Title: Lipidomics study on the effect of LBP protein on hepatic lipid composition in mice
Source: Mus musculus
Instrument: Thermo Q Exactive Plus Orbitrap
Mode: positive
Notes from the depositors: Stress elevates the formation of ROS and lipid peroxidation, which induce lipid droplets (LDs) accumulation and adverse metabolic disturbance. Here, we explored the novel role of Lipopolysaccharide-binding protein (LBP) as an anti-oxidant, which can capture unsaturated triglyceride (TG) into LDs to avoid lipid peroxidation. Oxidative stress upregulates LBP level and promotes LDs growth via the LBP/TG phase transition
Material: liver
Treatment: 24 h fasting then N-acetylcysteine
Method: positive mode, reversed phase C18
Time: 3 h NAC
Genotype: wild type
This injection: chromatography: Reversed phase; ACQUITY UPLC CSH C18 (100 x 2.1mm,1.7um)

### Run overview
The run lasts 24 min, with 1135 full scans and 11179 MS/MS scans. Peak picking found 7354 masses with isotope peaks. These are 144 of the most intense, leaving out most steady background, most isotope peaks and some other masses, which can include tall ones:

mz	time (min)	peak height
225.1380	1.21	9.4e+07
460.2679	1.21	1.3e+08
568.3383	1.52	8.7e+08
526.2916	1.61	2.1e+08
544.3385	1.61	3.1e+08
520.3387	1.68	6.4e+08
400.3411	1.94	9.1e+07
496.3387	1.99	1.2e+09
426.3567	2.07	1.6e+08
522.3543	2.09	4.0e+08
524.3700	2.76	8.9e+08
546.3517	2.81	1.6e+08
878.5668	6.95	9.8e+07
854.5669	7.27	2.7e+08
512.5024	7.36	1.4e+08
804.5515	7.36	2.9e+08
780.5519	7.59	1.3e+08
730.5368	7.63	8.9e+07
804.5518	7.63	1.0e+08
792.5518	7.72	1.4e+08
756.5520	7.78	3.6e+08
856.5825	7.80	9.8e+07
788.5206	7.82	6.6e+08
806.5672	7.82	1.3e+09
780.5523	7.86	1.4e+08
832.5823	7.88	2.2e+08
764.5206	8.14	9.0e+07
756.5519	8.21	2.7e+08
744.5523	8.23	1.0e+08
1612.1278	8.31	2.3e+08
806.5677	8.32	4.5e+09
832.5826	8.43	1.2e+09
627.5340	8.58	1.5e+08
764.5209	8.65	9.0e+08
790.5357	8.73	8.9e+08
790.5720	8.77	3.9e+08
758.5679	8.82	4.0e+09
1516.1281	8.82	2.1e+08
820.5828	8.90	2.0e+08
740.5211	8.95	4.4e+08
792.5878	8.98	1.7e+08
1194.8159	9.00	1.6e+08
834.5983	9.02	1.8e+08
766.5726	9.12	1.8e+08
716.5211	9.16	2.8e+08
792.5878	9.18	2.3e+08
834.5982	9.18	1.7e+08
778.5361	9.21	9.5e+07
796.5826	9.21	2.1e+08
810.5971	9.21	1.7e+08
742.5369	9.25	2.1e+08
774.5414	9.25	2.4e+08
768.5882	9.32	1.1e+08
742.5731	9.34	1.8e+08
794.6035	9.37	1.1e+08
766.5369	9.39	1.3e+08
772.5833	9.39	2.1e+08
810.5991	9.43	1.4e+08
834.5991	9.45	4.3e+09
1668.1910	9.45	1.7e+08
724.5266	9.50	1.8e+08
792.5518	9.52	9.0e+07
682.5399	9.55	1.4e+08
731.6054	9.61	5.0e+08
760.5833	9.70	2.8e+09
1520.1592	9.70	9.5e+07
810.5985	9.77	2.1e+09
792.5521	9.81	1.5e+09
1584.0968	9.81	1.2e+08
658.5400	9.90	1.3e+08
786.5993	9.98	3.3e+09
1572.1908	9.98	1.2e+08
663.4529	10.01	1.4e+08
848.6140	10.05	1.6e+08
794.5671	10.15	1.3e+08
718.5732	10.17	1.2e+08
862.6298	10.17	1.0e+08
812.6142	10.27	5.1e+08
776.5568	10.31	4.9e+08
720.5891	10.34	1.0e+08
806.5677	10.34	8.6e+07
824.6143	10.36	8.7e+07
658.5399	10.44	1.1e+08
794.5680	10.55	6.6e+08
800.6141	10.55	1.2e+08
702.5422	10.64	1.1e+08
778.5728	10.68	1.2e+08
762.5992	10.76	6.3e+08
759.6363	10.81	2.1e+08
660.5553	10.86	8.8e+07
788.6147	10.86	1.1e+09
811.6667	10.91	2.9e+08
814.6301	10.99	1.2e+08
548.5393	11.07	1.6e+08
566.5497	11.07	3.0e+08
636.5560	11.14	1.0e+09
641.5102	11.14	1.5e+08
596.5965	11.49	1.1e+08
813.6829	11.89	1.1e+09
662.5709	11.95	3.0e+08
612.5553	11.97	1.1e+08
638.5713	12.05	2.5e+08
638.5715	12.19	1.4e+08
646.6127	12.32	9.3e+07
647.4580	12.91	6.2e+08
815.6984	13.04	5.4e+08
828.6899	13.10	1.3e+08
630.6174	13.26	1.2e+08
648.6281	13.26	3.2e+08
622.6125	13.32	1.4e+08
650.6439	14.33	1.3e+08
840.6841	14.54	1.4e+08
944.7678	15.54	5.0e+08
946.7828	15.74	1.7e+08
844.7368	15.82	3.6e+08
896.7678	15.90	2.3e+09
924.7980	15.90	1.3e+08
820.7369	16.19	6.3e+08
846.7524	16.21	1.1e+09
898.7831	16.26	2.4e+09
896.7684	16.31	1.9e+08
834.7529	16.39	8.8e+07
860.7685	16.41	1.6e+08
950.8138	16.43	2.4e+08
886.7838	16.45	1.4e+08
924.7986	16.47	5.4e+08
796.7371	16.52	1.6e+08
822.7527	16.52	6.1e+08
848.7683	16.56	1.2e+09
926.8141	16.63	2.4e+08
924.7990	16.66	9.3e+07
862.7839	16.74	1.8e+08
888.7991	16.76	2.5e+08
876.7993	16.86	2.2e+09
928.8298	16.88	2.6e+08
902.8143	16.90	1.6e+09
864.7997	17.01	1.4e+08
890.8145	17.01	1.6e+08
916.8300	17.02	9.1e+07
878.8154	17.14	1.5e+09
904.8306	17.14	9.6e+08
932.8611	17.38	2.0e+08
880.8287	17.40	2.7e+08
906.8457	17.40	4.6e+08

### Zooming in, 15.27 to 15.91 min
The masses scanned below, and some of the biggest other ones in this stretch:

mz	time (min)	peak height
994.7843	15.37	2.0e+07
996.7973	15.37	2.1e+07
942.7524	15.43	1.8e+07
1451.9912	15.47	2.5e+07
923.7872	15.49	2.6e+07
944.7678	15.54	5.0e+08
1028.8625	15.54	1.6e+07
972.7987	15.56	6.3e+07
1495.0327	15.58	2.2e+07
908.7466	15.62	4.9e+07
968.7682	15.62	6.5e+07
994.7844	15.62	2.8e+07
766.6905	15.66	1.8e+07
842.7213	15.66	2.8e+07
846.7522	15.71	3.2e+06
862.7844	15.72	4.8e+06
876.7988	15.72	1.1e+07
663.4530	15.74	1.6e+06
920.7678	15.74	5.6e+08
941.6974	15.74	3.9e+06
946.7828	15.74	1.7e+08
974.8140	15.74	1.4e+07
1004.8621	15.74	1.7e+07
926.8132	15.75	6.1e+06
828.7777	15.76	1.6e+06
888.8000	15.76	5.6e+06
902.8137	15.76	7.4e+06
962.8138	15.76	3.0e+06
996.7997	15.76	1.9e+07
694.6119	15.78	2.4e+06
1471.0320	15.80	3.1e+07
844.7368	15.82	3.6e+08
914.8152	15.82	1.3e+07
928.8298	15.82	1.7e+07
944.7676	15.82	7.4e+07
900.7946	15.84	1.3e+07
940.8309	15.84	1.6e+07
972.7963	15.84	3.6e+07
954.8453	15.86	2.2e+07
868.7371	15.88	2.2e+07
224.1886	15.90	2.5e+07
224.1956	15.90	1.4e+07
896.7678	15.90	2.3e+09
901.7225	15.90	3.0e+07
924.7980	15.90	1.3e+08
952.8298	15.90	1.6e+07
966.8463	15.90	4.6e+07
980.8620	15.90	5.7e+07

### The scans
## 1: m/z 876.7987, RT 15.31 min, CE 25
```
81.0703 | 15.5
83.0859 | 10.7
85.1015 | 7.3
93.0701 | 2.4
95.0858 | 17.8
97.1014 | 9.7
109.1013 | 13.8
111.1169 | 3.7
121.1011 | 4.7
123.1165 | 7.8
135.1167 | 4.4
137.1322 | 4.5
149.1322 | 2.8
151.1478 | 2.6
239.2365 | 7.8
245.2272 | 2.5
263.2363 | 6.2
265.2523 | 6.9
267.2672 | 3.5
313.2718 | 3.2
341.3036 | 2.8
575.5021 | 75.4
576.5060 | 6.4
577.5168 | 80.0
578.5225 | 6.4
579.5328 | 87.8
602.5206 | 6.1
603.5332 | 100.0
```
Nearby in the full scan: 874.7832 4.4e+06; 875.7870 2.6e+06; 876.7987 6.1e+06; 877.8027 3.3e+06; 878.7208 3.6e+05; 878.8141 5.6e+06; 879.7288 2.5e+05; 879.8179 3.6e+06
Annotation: Level 3: TG 52:2 | C55H102O6 | [M+NH4]+.
Peak assignments: m/z 603.5332 C39H71O4+; m/z 575.5021 C37H67O4+; m/z 265.2523 C18H33O+; m/z 263.2363 C18H31O+; m/z 239.2365 C16H31O+; m/z 137.1322 C10H17+; m/z 135.1167 C10H15+; m/z 123.1165 C9H15+; m/z 121.1011 C9H13+; m/z 109.1013 C8H13+; m/z 97.1014 C7H13+; m/z 95.0858 C7H11+; m/z 85.1015 C6H13+; m/z 83.0859 C6H11+; m/z 81.0703 C6H9+

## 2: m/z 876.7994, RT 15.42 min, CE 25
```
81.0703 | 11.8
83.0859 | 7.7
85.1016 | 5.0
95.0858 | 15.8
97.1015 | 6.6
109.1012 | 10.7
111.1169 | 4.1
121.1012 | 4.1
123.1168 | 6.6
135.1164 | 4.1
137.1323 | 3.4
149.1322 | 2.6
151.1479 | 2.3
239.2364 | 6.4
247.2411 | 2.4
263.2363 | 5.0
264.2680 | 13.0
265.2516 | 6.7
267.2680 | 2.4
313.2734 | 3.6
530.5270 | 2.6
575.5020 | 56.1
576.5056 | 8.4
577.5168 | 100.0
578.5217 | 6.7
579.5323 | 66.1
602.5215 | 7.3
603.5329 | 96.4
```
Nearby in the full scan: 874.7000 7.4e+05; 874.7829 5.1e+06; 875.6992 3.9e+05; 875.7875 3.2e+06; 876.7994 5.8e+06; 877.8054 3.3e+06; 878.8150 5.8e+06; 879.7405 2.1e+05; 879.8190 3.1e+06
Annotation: [M+NH4]+ of TG 52:2, C55H102O6 (rule-based lipid annotation).
Peak assignments: m/z 575.5020 C37H67O4+; m/z 264.2680 C18H34N+; m/z 263.2363 C18H31O+; m/z 239.2364 C16H31O+; m/z 135.1164 C10H15+; m/z 123.1168 C9H15+; m/z 121.1012 C9H13+; m/z 111.1169 C8H15+; m/z 109.1012 C8H13+; m/z 97.1015 C7H13+; m/z 95.0858 C7H11+; m/z 85.1016 C6H13+; m/z 83.0859 C6H11+; m/z 81.0703 C6H9+

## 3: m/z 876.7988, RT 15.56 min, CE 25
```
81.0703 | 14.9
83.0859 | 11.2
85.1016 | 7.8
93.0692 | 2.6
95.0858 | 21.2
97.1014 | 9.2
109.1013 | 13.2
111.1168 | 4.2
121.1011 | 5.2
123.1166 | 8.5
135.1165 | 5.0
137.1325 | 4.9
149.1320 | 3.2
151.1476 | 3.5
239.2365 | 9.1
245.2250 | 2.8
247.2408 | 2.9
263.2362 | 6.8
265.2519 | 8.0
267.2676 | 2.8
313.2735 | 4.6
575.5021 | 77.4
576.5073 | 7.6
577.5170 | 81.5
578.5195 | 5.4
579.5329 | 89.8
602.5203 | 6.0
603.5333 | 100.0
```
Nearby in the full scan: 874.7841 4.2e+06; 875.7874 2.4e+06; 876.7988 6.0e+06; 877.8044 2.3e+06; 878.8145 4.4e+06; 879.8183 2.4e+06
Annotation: triacylglycerol; TG 52:2; C55H102O6; [M+NH4]+.
Peak assignments: m/z 603.5333 C39H71O4+; m/z 575.5021 C37H67O4+; m/z 313.2735 C19H37O3+; m/z 265.2519 C18H33O+; m/z 263.2362 C18H31O+; m/z 239.2365 C16H31O+; m/z 137.1325 C10H17+; m/z 135.1165 C10H15+; m/z 123.1166 C9H15+; m/z 121.1011 C9H13+; m/z 111.1168 C8H15+; m/z 109.1013 C8H13+; m/z 97.1014 C7H13+; m/z 95.0858 C7H11+; m/z 85.1016 C6H13+; m/z 83.0859 C6H11+; m/z 81.0703 C6H9+

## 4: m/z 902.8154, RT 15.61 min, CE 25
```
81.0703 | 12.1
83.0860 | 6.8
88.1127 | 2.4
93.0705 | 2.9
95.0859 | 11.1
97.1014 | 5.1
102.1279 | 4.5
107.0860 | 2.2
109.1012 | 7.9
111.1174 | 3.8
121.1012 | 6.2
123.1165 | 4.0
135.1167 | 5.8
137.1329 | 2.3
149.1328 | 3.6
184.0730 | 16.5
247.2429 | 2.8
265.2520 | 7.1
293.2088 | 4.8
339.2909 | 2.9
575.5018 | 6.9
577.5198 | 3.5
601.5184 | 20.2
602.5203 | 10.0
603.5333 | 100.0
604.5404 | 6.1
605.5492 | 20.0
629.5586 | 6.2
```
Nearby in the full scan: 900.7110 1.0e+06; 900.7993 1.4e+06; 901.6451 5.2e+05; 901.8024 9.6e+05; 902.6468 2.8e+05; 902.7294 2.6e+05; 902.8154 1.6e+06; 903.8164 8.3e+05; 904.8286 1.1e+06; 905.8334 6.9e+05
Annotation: triacylglycerol; TG 54:3; C57H104O6; [M+NH4]+.
Peak assignments: m/z 605.5492 C39H73O4+; m/z 603.5333 C39H71O4+; m/z 601.5184 C39H69O4+; m/z 575.5018 C37H67O4+; m/z 265.2520 C18H33O+; m/z 135.1167 C10H15+; m/z 123.1165 C9H15+; m/z 121.1012 C9H13+; m/z 109.1012 C8H13+; m/z 102.1279 C6H16N+; m/z 97.1014 C7H13+; m/z 95.0859 C7H11+; m/z 83.0860 C6H11+; m/z 81.0703 C6H9+

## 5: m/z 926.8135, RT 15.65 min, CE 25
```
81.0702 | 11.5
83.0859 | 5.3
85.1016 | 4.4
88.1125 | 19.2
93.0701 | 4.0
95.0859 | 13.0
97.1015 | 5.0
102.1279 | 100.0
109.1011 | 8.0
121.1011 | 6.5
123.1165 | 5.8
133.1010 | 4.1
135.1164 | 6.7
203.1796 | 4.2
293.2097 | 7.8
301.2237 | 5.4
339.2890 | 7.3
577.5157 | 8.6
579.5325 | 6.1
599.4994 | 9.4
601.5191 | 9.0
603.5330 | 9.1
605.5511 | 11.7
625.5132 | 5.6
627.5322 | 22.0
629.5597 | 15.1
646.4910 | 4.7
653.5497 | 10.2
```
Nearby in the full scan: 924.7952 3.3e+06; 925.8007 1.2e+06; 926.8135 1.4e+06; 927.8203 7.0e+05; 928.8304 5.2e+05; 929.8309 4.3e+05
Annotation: Composition C57H109NNaO6+; not identified further. Another ion of the same compound would help confirm this. Confidence 0.98.
Peak assignments: m/z 653.5497 C41H74NaO4+; m/z 627.5322 C39H72NaO4+; m/z 603.5330 C37H72NaO4+; m/z 599.4994 C37H68NaO4+; m/z 579.5325 C35H72NaO4+; m/z 577.5157 C35H70NaO4+; m/z 293.2097 C16H30NaO3+; m/z 203.1796 C15H23+; m/z 135.1164 C10H15+; m/z 133.1010 C10H13+; m/z 123.1165 C9H15+; m/z 121.1011 C9H13+; m/z 109.1011 C8H13+; m/z 102.1279 C6H16N+; m/z 97.1015 C7H13+; m/z 95.0859 C7H11+; m/z 93.0701 C7H9+; m/z 88.1125 C5H14N+; m/z 85.1016 C6H13+; m/z 83.0859 C6H11+; m/z 81.0702 C6H9+

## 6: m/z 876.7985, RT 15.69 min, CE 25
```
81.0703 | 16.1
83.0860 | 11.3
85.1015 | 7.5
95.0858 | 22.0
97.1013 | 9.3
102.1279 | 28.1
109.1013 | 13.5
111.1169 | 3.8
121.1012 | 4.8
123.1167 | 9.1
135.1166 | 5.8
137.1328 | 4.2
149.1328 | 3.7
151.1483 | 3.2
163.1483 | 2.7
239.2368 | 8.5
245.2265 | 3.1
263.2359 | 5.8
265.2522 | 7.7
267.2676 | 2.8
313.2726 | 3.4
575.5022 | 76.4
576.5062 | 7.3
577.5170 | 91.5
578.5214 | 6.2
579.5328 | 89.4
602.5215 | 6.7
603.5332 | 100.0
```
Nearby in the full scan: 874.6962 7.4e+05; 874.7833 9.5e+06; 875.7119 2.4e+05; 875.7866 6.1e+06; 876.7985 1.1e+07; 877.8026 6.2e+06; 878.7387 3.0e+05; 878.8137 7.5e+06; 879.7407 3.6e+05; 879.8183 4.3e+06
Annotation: Composition C55H106NO6+; not identified further. Confidence 1.00. Likely class: Glycerolipids.
Peak assignments: m/z 603.5332 C39H71O4+; m/z 575.5022 C37H67O4+; m/z 265.2522 C18H33O+; m/z 239.2368 C16H31O+; m/z 137.1328 C10H17+; m/z 135.1166 C10H15+; m/z 123.1167 C9H15+; m/z 121.1012 C9H13+; m/z 109.1013 C8H13+; m/z 97.1013 C7H13+; m/z 95.0858 C7H11+; m/z 85.1015 C6H13+; m/z 83.0860 C6H11+; m/z 81.0703 C6H9+

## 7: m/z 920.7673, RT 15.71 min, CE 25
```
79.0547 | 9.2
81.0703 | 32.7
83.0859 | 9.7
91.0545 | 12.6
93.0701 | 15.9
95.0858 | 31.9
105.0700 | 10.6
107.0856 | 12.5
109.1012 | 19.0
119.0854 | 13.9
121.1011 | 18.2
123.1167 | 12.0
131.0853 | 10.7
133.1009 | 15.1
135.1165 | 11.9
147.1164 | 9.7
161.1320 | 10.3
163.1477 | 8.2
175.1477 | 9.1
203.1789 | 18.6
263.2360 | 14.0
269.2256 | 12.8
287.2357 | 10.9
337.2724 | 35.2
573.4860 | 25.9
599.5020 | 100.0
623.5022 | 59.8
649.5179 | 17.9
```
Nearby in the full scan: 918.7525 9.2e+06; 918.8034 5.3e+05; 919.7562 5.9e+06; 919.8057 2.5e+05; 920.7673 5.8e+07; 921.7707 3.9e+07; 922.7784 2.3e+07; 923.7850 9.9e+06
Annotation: Lipid: TG 56:8 (C59H98O6, [M+NH4]+).
Peak assignments: m/z 649.5179 C43H69O4+; m/z 623.5022 C41H67O4+; m/z 599.5020 C39H67O4+; m/z 203.1789 C15H23+; m/z 175.1477 C13H19+; m/z 163.1477 C12H19+; m/z 161.1320 C12H17+; m/z 147.1164 C11H15+; m/z 135.1165 C10H15+; m/z 133.1009 C10H13+; m/z 131.0853 C10H11+; m/z 123.1167 C9H15+; m/z 121.1011 C9H13+; m/z 119.0854 C9H11+; m/z 109.1012 C8H13+; m/z 107.0856 C8H11+; m/z 105.0700 C8H9+; m/z 95.0858 C7H11+; m/z 93.0701 C7H9+; m/z 91.0545 C7H7+; m/z 83.0859 C6H11+; m/z 81.0703 C6H9+; m/z 79.0547 C6H7+

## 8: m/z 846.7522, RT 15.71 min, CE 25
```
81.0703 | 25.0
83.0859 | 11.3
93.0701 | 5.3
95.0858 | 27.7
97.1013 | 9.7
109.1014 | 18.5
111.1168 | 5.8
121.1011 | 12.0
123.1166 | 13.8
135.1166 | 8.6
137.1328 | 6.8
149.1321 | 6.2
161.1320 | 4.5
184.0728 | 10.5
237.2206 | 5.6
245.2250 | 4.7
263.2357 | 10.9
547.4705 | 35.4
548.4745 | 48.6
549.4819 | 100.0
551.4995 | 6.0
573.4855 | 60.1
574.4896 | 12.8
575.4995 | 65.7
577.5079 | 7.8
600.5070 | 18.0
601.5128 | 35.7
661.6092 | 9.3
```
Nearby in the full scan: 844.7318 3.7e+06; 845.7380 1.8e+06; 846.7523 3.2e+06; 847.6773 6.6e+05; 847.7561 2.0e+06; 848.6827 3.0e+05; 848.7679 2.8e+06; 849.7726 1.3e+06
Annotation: Fragments with one fitting formula: 149.1321 C11H17+, 137.1328 C10H17+, 135.1166 C10H15+, 123.1166 C9H15+, 121.1011 C9H13+, 111.1168 C8H15+, 109.1014 C8H13+, 97.1013 C7H13+, 95.0858 C7H11+, 93.0701 C7H9+, 83.0859 C6H11+, 81.0703 C6H9+. Formula: undetermined. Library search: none.

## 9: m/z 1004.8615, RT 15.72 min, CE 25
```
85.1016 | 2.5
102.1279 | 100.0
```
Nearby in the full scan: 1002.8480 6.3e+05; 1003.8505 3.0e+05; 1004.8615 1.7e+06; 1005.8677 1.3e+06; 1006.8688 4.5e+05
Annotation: Best ion formula, uncertain: C65H114NO6+. Confidence 0.80. Likely class: Glycerolipids.

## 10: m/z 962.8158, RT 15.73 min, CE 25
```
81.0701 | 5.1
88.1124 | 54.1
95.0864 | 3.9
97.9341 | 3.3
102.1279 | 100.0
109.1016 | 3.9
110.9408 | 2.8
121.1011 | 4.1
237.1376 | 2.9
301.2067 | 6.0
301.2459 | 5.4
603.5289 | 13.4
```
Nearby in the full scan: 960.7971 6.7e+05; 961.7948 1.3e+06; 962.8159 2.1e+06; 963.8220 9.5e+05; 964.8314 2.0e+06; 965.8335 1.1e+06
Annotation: Best ion formula, uncertain: C62H108NO6+. Confidence 0.64.
Peak assignments: m/z 121.1011 C9H13+; m/z 81.0701 C6H9+

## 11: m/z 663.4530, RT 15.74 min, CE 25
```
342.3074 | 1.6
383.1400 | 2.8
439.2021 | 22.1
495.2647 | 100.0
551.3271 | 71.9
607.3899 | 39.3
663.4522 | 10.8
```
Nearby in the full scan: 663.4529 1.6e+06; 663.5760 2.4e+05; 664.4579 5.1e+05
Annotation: Neutral formula C42H63O4P ([M+H]+); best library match Tris(2,4-di-tert-butylphenyl)phosphate, SMILES CC(C)(C)c1ccc(OP(=O)(Oc2ccc(C(C)(C)C)cc2C(C)(C)C)Oc2ccc(C(C)(C)C)cc2C(C)(C)C)c(C(C)(C)C)c1. Compound class: Organic acids and derivatives / Organic phosphoric acids and derivatives.
Peak assignments: m/z 663.4522 C42H64O4P+ (precursor); m/z 607.3899 C38H56O4P+; m/z 551.3271 C34H48O4P+; m/z 495.2647 C30H40O4P+; m/z 439.2021 C26H32O4P+; m/z 383.1400 C22H24O4P+

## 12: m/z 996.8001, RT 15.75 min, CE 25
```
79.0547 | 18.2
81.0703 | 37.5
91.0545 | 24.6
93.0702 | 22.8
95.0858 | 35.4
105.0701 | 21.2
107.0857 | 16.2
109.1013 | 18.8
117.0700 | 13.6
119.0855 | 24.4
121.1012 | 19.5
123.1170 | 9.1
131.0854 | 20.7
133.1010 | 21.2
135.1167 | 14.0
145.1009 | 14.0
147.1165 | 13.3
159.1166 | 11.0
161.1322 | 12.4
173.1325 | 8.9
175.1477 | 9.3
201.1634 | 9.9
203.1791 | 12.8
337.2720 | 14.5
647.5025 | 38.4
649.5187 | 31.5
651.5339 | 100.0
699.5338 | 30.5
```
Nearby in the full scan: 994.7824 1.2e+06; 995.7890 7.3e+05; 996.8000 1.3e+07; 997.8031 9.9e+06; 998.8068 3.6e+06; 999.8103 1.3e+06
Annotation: Best ion formula, uncertain: C65H106NO6+.
Peak assignments: m/z 699.5338 C47H71O4+; m/z 651.5339 C43H71O4+; m/z 649.5187 C43H69O4+; m/z 647.5025 C43H67O4+; m/z 203.1791 C15H23+; m/z 201.1634 C15H21+; m/z 175.1477 C13H19+; m/z 173.1325 C13H17+; m/z 161.1322 C12H17+; m/z 159.1166 C12H15+; m/z 147.1165 C11H15+; m/z 145.1009 C11H13+; m/z 135.1167 C10H15+; m/z 133.1010 C10H13+; m/z 131.0854 C10H11+; m/z 123.1170 C9H15+; m/z 121.1012 C9H13+; m/z 119.0855 C9H11+; m/z 117.0700 C9H9+; m/z 109.1013 C8H13+; m/z 107.0857 C8H11+; m/z 105.0701 C8H9+; m/z 95.0858 C7H11+; m/z 93.0702 C7H9+; m/z 91.0545 C7H7+; m/z 81.0703 C6H9+; m/z 79.0547 C6H7+

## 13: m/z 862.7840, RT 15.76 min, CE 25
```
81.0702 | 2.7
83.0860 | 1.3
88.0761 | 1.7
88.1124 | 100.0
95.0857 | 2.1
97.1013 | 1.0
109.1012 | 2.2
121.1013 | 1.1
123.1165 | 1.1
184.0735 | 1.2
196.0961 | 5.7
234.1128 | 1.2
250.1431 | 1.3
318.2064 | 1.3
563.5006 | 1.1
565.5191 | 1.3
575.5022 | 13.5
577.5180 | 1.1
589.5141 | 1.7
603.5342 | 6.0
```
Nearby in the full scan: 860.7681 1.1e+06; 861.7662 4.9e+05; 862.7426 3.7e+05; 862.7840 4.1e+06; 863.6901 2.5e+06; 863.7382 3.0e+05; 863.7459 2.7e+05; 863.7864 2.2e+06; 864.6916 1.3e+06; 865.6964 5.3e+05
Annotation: Composition C54H104NO6+; not identified further. Confidence 0.98. Likely class: Glycerolipids.
Peak assignments: m/z 603.5342 C39H71O4+; m/z 575.5022 C37H67O4+

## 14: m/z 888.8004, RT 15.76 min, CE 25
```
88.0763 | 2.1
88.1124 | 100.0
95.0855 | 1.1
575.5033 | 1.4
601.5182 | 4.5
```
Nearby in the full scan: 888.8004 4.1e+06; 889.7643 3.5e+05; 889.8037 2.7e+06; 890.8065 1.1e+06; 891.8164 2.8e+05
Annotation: Best ion formula, uncertain: C56H106NO6+. Confidence 0.83. Likely class: Glycerolipids.
Peak assignments: m/z 601.5182 C39H69O4+

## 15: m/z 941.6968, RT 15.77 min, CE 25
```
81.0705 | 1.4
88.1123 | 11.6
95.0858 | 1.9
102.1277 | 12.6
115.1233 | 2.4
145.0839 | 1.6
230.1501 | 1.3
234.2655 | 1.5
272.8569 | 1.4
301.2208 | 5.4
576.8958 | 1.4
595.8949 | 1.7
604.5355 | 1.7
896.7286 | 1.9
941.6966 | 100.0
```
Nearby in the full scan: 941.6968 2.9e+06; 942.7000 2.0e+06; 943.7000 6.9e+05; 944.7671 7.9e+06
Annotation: Appears at about the same time as scan 7, and together they fit one molecule, C59H98O6, as [M+NH4]+ there and [M+K]+ here. That would make the ion C59H98KO6+.

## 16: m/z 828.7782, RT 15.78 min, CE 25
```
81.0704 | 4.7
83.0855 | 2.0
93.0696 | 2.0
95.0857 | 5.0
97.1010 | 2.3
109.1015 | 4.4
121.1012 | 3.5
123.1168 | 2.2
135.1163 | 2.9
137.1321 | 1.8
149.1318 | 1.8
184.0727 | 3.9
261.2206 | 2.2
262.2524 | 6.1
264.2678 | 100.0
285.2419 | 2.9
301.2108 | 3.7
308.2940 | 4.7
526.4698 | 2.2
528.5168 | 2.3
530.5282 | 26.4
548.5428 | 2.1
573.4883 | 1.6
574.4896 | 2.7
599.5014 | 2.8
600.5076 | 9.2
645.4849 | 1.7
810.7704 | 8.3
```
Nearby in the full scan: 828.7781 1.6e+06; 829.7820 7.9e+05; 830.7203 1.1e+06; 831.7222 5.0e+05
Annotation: Best ion formula, uncertain: C54H102NO4+.

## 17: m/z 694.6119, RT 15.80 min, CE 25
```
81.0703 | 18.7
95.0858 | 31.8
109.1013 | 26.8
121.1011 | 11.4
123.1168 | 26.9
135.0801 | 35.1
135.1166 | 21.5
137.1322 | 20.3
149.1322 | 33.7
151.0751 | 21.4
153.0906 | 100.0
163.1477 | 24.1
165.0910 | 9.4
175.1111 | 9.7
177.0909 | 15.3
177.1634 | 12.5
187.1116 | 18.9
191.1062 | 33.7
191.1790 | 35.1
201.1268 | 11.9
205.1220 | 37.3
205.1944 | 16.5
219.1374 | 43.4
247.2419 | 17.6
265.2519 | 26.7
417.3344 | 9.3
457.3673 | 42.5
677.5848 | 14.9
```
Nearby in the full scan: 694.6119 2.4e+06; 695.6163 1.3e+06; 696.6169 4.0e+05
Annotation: Ion C46H80NO3+, likely [M+NH4]+ of C46H76O3; structure open. Confidence 0.93. Likely class: Prenol lipids.
Peak assignments: m/z 457.3673 C30H49O3+; m/z 265.2519 C18H33O+; m/z 247.2419 C18H31+; m/z 219.1374 C14H19O2+; m/z 205.1220 C13H17O2+; m/z 201.1268 C14H17O+; m/z 191.1790 C14H23+; m/z 191.1062 C12H15O2+; m/z 187.1116 C13H15O+; m/z 177.1634 C13H21+; m/z 177.0909 C11H13O2+; m/z 175.1111 C12H15O+; m/z 165.0910 C10H13O2+; m/z 163.1477 C12H19+; m/z 153.0906 C9H13O2+; m/z 151.0751 C9H11O2+; m/z 149.1322 C11H17+; m/z 137.1322 C10H17+; m/z 135.1166 C10H15+; m/z 135.0801 C9H11O+; m/z 123.1168 C9H15+; m/z 121.1011 C9H13+; m/z 109.1013 C8H13+; m/z 95.0858 C7H11+; m/z 81.0703 C6H9+
Ranked candidates for C46H76O3 [M+NH4]+: CCCCCCCCCCCCCCCCCC(=O)Oc1cc2c(c(C)c1C)OC(C)(CCC=C(C)CCC=C(C)CCC=C(C)C)CC2 (in silico), p=0.11; none of these, p=0.89

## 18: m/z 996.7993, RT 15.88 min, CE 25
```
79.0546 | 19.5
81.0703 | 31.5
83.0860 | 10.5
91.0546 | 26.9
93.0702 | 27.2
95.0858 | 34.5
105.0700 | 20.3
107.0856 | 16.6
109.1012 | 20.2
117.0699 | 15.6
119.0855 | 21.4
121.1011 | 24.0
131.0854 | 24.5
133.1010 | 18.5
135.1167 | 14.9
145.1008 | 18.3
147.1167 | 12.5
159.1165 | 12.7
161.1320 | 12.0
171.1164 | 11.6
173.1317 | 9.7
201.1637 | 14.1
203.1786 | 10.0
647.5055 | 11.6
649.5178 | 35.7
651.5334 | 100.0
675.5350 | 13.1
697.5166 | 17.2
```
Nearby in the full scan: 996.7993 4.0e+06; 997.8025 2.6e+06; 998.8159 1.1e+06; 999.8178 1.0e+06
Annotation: Best ion formula, uncertain: C65H106NO6+.
Peak assignments: m/z 675.5350 C45H71O4+; m/z 651.5334 C43H71O4+; m/z 649.5178 C43H69O4+; m/z 647.5055 C43H67O4+; m/z 201.1637 C15H21+; m/z 171.1164 C13H15+; m/z 161.1320 C12H17+; m/z 159.1165 C12H15+; m/z 147.1167 C11H15+; m/z 145.1008 C11H13+; m/z 135.1167 C10H15+; m/z 133.1010 C10H13+; m/z 131.0854 C10H11+; m/z 121.1011 C9H13+; m/z 119.0855 C9H11+; m/z 117.0699 C9H9+; m/z 109.1012 C8H13+; m/z 107.0856 C8H11+; m/z 105.0700 C8H9+; m/z 95.0858 C7H11+; m/z 93.0702 C7H9+; m/z 91.0546 C7H7+; m/z 83.0860 C6H11+; m/z 81.0703 C6H9+; m/z 79.0546 C6H7+

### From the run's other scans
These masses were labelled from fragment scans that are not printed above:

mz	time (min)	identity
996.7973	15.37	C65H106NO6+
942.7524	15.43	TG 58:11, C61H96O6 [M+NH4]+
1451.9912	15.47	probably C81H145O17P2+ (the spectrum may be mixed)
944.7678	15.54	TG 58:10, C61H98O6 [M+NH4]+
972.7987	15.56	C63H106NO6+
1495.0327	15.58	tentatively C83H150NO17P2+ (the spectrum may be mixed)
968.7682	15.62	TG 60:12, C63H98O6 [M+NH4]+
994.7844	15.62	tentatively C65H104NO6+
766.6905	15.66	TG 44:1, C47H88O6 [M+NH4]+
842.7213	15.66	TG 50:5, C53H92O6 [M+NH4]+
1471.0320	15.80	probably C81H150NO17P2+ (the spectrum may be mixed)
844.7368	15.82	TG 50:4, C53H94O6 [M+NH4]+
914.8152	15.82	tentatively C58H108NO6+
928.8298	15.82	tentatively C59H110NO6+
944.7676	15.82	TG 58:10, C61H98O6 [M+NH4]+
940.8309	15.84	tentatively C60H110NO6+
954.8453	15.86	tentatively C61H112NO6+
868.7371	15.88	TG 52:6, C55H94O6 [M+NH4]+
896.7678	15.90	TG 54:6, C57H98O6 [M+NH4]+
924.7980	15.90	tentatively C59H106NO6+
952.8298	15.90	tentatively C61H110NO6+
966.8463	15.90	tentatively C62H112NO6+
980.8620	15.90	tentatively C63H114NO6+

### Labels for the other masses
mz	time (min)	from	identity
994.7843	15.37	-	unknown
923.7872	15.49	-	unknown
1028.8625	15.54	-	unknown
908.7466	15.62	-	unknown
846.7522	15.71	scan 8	unknown
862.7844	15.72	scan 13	C54H104NO6+
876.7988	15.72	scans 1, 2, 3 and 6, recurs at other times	TG 52:2, C55H102O6 [M+NH4]+ (perhaps background, or a peak's tail)
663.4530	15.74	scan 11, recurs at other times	putatively Tris(2,4-di-tert-butylphenyl)phosphate, C42H63O4P [M+H]+, usually a lab contaminant (perhaps background, or a peak's tail)
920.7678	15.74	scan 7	TG 56:8, C59H98O6 [M+NH4]+
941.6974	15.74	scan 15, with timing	probably [M+K]+ of the molecule that gives 920.7678 (TG 56:8)
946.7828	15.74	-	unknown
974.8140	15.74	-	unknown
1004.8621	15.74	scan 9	tentatively C65H114NO6+
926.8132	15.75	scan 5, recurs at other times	probably C57H109NNaO6+ (perhaps background, or a peak's tail)
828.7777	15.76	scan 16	tentatively C54H102NO4+
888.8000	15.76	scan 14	tentatively C56H106NO6+
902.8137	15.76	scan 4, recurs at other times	TG 54:3, C57H104O6 [M+NH4]+ (perhaps background, or a peak's tail)
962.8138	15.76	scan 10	tentatively C62H108NO6+
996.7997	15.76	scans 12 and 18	tentatively C65H106NO6+
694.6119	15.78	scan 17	probably C46H76O3 [M+NH4]+
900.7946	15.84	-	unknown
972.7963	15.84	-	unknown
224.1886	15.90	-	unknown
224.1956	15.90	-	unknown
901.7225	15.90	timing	probably [M+Na]+ of the molecule that gives 896.7678 (TG 54:6)

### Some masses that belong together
- At 15.74 min, 2 masses probably come from one molecule, TG 56:8 (C59H98O6): 920.7678 [M+NH4]+ and 941.6974 [M+K]+.
- At 15.90 min, 2 masses probably come from one molecule, TG 54:6 (C57H98O6): 896.7678 [M+NH4]+ and 901.7225 [M+Na]+.